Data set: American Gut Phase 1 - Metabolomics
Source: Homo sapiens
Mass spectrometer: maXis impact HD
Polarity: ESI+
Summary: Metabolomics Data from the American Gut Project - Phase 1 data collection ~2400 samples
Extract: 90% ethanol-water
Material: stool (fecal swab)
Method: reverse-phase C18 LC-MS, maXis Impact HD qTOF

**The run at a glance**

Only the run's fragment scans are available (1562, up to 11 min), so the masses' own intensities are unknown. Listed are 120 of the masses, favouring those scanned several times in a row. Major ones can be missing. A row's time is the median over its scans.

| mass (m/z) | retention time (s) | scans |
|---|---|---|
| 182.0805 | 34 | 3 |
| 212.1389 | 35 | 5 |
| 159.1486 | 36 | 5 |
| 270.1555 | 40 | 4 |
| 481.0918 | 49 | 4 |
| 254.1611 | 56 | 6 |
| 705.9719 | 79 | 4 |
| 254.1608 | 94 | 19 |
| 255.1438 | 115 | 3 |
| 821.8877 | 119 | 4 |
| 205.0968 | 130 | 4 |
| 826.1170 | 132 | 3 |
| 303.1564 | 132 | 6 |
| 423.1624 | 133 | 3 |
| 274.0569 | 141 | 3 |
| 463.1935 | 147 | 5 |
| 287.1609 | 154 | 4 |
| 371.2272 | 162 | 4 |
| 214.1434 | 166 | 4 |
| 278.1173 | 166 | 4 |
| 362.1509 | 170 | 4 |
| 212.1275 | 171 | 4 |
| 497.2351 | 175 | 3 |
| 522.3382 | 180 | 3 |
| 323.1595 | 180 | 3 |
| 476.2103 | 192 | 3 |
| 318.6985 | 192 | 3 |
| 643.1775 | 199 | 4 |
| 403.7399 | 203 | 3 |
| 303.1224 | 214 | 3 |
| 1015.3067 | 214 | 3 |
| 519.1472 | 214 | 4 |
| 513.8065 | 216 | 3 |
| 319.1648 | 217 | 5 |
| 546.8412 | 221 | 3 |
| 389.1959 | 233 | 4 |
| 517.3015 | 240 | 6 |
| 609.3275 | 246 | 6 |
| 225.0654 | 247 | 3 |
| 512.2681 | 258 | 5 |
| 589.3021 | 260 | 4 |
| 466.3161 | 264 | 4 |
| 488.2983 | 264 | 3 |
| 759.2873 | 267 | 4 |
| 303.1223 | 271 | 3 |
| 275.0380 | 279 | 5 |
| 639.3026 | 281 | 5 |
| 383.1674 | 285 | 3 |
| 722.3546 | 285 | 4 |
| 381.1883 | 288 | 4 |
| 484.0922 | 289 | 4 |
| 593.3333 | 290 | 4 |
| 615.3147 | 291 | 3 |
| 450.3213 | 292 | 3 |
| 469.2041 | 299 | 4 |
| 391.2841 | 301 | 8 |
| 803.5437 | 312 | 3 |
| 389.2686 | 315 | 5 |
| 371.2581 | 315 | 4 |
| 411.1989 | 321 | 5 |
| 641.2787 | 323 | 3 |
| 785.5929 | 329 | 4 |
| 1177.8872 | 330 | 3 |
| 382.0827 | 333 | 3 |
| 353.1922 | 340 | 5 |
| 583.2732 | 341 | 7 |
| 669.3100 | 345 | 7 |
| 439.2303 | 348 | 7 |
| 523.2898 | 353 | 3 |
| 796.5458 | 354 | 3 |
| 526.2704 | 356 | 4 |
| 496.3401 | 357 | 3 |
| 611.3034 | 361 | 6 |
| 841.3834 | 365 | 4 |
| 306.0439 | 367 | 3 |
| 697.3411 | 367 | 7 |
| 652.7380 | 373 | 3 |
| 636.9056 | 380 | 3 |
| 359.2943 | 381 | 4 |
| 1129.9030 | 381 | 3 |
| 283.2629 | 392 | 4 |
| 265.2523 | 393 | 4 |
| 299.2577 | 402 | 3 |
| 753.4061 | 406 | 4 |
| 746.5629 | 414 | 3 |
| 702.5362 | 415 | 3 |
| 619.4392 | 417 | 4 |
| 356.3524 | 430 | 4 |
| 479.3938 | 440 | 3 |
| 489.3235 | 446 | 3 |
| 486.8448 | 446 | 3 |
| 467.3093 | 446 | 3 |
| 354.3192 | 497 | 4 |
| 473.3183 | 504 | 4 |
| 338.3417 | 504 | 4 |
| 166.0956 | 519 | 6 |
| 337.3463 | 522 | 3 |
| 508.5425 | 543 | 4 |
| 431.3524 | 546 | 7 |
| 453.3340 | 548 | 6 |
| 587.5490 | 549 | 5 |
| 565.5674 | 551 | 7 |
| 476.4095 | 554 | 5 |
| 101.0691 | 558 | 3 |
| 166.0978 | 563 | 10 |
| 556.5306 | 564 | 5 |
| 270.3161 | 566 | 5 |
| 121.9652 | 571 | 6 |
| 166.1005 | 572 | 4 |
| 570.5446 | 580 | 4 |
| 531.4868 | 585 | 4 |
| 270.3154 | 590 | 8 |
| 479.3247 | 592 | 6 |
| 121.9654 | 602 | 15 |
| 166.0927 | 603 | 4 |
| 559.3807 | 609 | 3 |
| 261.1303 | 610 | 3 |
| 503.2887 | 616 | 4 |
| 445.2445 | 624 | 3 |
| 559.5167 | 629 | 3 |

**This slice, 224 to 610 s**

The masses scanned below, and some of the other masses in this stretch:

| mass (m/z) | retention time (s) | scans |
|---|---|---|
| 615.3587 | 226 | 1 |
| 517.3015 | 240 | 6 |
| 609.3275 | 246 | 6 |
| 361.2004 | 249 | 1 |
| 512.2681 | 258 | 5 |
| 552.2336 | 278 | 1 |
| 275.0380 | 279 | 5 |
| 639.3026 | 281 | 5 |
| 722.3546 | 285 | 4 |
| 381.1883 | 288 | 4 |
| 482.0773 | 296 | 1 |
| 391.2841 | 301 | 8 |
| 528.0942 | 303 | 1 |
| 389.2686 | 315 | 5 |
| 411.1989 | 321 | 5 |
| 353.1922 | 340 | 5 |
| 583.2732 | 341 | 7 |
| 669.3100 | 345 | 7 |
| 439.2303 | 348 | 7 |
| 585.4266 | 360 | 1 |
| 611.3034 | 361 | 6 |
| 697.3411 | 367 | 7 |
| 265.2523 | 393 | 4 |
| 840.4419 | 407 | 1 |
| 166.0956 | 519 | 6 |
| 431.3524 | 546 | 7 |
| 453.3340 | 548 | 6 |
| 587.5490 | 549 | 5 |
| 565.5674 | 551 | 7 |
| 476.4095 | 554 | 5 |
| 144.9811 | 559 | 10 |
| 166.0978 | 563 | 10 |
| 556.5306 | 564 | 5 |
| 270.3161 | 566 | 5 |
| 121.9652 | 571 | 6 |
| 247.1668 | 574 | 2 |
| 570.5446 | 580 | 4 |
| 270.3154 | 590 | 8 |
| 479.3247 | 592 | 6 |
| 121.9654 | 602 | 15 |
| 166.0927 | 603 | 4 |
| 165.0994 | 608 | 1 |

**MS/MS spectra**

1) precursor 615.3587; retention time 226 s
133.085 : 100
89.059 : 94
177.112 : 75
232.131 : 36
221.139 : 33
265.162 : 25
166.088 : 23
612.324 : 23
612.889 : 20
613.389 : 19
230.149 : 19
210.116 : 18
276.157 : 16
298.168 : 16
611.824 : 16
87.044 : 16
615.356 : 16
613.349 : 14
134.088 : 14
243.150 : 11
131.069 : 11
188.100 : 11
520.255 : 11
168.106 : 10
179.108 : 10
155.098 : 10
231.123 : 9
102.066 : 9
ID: Ion formula probably C28H55O14+. Another ion of the same compound would help confirm this.

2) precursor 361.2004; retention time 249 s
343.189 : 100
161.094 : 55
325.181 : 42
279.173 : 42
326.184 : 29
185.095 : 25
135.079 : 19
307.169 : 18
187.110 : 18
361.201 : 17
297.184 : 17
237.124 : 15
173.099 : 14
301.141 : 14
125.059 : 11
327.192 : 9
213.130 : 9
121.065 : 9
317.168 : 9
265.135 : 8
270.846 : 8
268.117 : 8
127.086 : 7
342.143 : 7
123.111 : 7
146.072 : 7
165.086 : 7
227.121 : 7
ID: Ion C21H29O5+, likely [M+H]+ of C21H28O5; structure open. Confidence 0.73.
Candidates, with the chance of each:
Aldosterone, CC12CCC(=O)C=C1CCC1C2C(O)CC2(C=O)C(C(=O)CO)CCC12 as [M+H]+: 10%
CC1CC2C(C(O)CC3(C)C2CCC3(O)C(=O)O)C2(C)C=CC(=O)C=C12 as [M+H]+: 4%
CC12C=CC(=O)CC1CCC1C2C(O)CC2(C)C1CC(O)C2(O)C(=O)CO as [M+H-H2O]+: 3%
something else: 83%
Peak formulas, by exact mass:
125.059 C7H9O2+
135.079 C9H11O+
185.095 C13H13O+
187.110 C13H15O+
279.173 C20H23O+
297.184 C20H25O2+ (loss of CH2O2 + H2O)
301.141 C18H21O4+ (loss of C3H8O)
307.169 C21H23O2+ (loss of 3 H2O)
343.189 C21H27O4+ (loss of H2O)
361.201 C21H29O5+ precursor

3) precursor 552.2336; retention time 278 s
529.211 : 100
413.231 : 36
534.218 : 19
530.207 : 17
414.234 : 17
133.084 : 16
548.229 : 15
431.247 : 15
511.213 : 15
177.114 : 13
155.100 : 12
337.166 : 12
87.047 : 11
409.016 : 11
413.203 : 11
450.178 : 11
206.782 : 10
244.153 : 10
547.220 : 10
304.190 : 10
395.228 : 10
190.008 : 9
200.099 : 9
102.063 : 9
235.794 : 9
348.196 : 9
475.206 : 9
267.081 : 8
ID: Unassigned.

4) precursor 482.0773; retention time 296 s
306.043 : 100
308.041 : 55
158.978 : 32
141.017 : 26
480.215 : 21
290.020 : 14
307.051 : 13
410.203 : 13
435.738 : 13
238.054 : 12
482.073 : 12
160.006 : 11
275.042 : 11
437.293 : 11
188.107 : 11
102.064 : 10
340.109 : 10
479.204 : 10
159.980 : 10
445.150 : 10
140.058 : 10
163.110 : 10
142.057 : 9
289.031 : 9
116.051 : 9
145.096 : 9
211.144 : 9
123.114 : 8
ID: By mass alone: 145.096 C6H13N2O2+.

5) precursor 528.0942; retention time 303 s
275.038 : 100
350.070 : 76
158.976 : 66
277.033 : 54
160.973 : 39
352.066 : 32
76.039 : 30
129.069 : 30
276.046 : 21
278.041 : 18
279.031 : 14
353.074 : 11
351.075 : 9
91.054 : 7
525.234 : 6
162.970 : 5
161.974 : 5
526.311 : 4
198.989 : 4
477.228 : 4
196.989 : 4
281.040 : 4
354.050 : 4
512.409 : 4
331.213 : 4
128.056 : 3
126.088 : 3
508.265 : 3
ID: By mass alone: 129.069 C10H9+, 91.054 C7H7+, 76.039 C2H6NO2+.

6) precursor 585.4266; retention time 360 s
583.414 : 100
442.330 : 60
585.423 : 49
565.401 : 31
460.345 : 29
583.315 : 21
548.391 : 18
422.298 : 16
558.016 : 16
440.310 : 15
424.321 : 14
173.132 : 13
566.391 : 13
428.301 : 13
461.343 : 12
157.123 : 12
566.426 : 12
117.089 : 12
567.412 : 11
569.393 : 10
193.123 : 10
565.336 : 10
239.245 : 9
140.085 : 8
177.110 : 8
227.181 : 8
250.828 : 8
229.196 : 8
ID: Mass differences fit H2O to 567.412. By mass alone: 173.132 C13H17+.

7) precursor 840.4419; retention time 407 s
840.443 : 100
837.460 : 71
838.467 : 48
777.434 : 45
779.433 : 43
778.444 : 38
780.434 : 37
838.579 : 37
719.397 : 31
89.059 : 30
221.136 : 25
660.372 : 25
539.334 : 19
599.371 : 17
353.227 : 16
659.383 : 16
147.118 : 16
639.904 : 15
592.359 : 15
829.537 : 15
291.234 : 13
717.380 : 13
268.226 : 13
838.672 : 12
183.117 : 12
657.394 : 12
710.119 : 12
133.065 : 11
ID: Ion formula probably C41H68NaO16+. What was isolated is the M+1 isotope of that ion.

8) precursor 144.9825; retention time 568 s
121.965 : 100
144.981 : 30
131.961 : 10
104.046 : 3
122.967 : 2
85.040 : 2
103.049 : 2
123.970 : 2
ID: Likely inorganic or metal-containing ion. Confidence 0.80.

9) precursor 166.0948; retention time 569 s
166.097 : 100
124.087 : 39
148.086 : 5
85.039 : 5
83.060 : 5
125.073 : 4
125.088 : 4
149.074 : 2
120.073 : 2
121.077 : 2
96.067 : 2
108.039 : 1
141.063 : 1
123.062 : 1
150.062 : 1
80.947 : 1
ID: By mass alone: 148.086 C8H10N3+, 85.039 C3H5N2O+, 83.060 C4H7N2+. Candidate ion formulas, none certain: C6H13N3NaO+ 0.09.

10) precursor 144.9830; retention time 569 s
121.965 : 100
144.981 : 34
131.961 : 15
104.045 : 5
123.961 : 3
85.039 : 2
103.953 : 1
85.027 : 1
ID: Likely inorganic or metal-containing ion. Confidence 0.80.

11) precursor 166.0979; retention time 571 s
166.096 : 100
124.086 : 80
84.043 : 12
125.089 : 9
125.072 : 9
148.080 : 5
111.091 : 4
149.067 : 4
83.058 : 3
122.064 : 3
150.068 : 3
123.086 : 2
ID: Ion C8H12N3O+, likely [M+H]+ of C8H11N3O; structure open. This scan alone may not settle the call. Confidence 0.75.
Candidates for C8H11N3O [M+H]+, with the chance of each:
CC(=O)Nc1cnc(C)nc1C (in silico): 5%
N-(2,5-dimethylpyrimidin-4-yl)acetamide, CC(=O)Nc1nc(C)ncc1C (in silico): 5%
N-(4,6-dimethylpyrimidin-2-yl)acetamide, CC(=O)Nc1nc(C)cc(C)n1: 4%
1-(4,6-dimethyl-1,3,5-triazin-2-yl)propan-2-one, CC(=O)Cc1nc(C)nc(C)n1: 4%
something else: 82%
Peak formulas, by exact mass:
111.091 C6H11N2+ (loss of C2HNO)
124.086 C6H10N3+ (loss of C2H2O)
166.096 C8H12N3O+ precursor

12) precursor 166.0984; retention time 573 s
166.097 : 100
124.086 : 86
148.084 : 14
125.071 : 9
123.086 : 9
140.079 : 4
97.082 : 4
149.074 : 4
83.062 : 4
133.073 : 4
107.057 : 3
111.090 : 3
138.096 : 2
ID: By mass alone: 125.071 C6H9N2O+, 124.086 C6H10N3+.

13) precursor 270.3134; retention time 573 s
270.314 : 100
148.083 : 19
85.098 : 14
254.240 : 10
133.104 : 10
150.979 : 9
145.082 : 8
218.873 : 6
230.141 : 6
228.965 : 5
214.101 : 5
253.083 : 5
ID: Composition C18H40N+; not identified further. This scan alone may not settle the call.

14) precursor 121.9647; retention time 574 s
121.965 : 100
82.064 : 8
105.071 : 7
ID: Likely inorganic or metal-containing ion. This scan alone may not settle the call. Confidence 0.62.

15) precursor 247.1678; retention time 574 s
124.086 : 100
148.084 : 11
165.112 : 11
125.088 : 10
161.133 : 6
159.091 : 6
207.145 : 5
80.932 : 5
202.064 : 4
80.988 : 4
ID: Ion formula probably C12H19N6+. This scan alone may not settle the call. Confidence 0.85.
Peak formulas, by exact mass:
124.086 C6H10N3+
159.091 C10H11N2+ (loss of C2H8N4)
165.112 C8H13N4+ (loss of C4H6N2)

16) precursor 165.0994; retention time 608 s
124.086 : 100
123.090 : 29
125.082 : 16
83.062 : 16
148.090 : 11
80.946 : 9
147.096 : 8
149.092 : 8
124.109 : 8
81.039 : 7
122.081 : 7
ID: Mass differences fit C2H2O to 123.090. By mass alone: 125.082 C5H9N4+, 124.086 C6H10N3+, 122.081 C4H12NO3+.

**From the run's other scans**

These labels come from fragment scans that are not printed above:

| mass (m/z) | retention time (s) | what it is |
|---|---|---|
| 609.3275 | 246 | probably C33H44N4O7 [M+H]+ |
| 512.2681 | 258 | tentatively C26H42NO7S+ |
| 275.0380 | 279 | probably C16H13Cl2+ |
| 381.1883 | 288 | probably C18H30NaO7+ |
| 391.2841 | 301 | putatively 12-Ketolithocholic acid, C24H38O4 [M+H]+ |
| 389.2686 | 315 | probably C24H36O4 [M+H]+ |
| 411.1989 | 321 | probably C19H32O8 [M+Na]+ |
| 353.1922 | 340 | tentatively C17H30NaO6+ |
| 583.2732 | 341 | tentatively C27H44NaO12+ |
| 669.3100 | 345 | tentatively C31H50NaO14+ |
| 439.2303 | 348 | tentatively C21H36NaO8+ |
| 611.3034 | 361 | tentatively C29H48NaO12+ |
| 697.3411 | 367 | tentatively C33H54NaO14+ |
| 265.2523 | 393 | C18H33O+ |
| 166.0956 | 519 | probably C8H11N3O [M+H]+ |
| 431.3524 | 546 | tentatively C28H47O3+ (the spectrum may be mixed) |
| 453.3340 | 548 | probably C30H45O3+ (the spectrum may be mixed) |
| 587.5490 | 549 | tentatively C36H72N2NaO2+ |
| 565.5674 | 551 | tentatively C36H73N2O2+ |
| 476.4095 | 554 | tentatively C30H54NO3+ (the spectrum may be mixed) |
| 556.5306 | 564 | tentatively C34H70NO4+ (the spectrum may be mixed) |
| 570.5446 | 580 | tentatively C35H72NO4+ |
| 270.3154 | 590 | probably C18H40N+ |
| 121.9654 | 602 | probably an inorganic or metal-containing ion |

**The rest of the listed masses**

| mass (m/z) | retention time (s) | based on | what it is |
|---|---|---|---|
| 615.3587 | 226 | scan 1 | tentatively C28H55O14+, in a PEG-type series, so probably a contaminant |
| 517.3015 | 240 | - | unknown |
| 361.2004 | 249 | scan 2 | probably C21H28O5 [M+H]+ |
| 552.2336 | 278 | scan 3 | unknown |
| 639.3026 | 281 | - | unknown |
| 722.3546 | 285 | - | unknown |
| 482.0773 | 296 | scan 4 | unknown |
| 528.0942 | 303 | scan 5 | unknown |
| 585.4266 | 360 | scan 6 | unknown |
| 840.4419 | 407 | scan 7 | perhaps an isotope peak of C41H68NaO16+ |
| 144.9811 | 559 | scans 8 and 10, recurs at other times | probably an inorganic or metal-containing ion (perhaps background, or a peak's tail) |
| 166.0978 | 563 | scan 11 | probably C8H11N3O [M+H]+ |
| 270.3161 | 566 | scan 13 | probably C18H40N+ |
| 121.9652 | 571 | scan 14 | probably an inorganic or metal-containing ion |
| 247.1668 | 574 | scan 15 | tentatively C12H19N6+ |
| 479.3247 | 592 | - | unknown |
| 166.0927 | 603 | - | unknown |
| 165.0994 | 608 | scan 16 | unknown |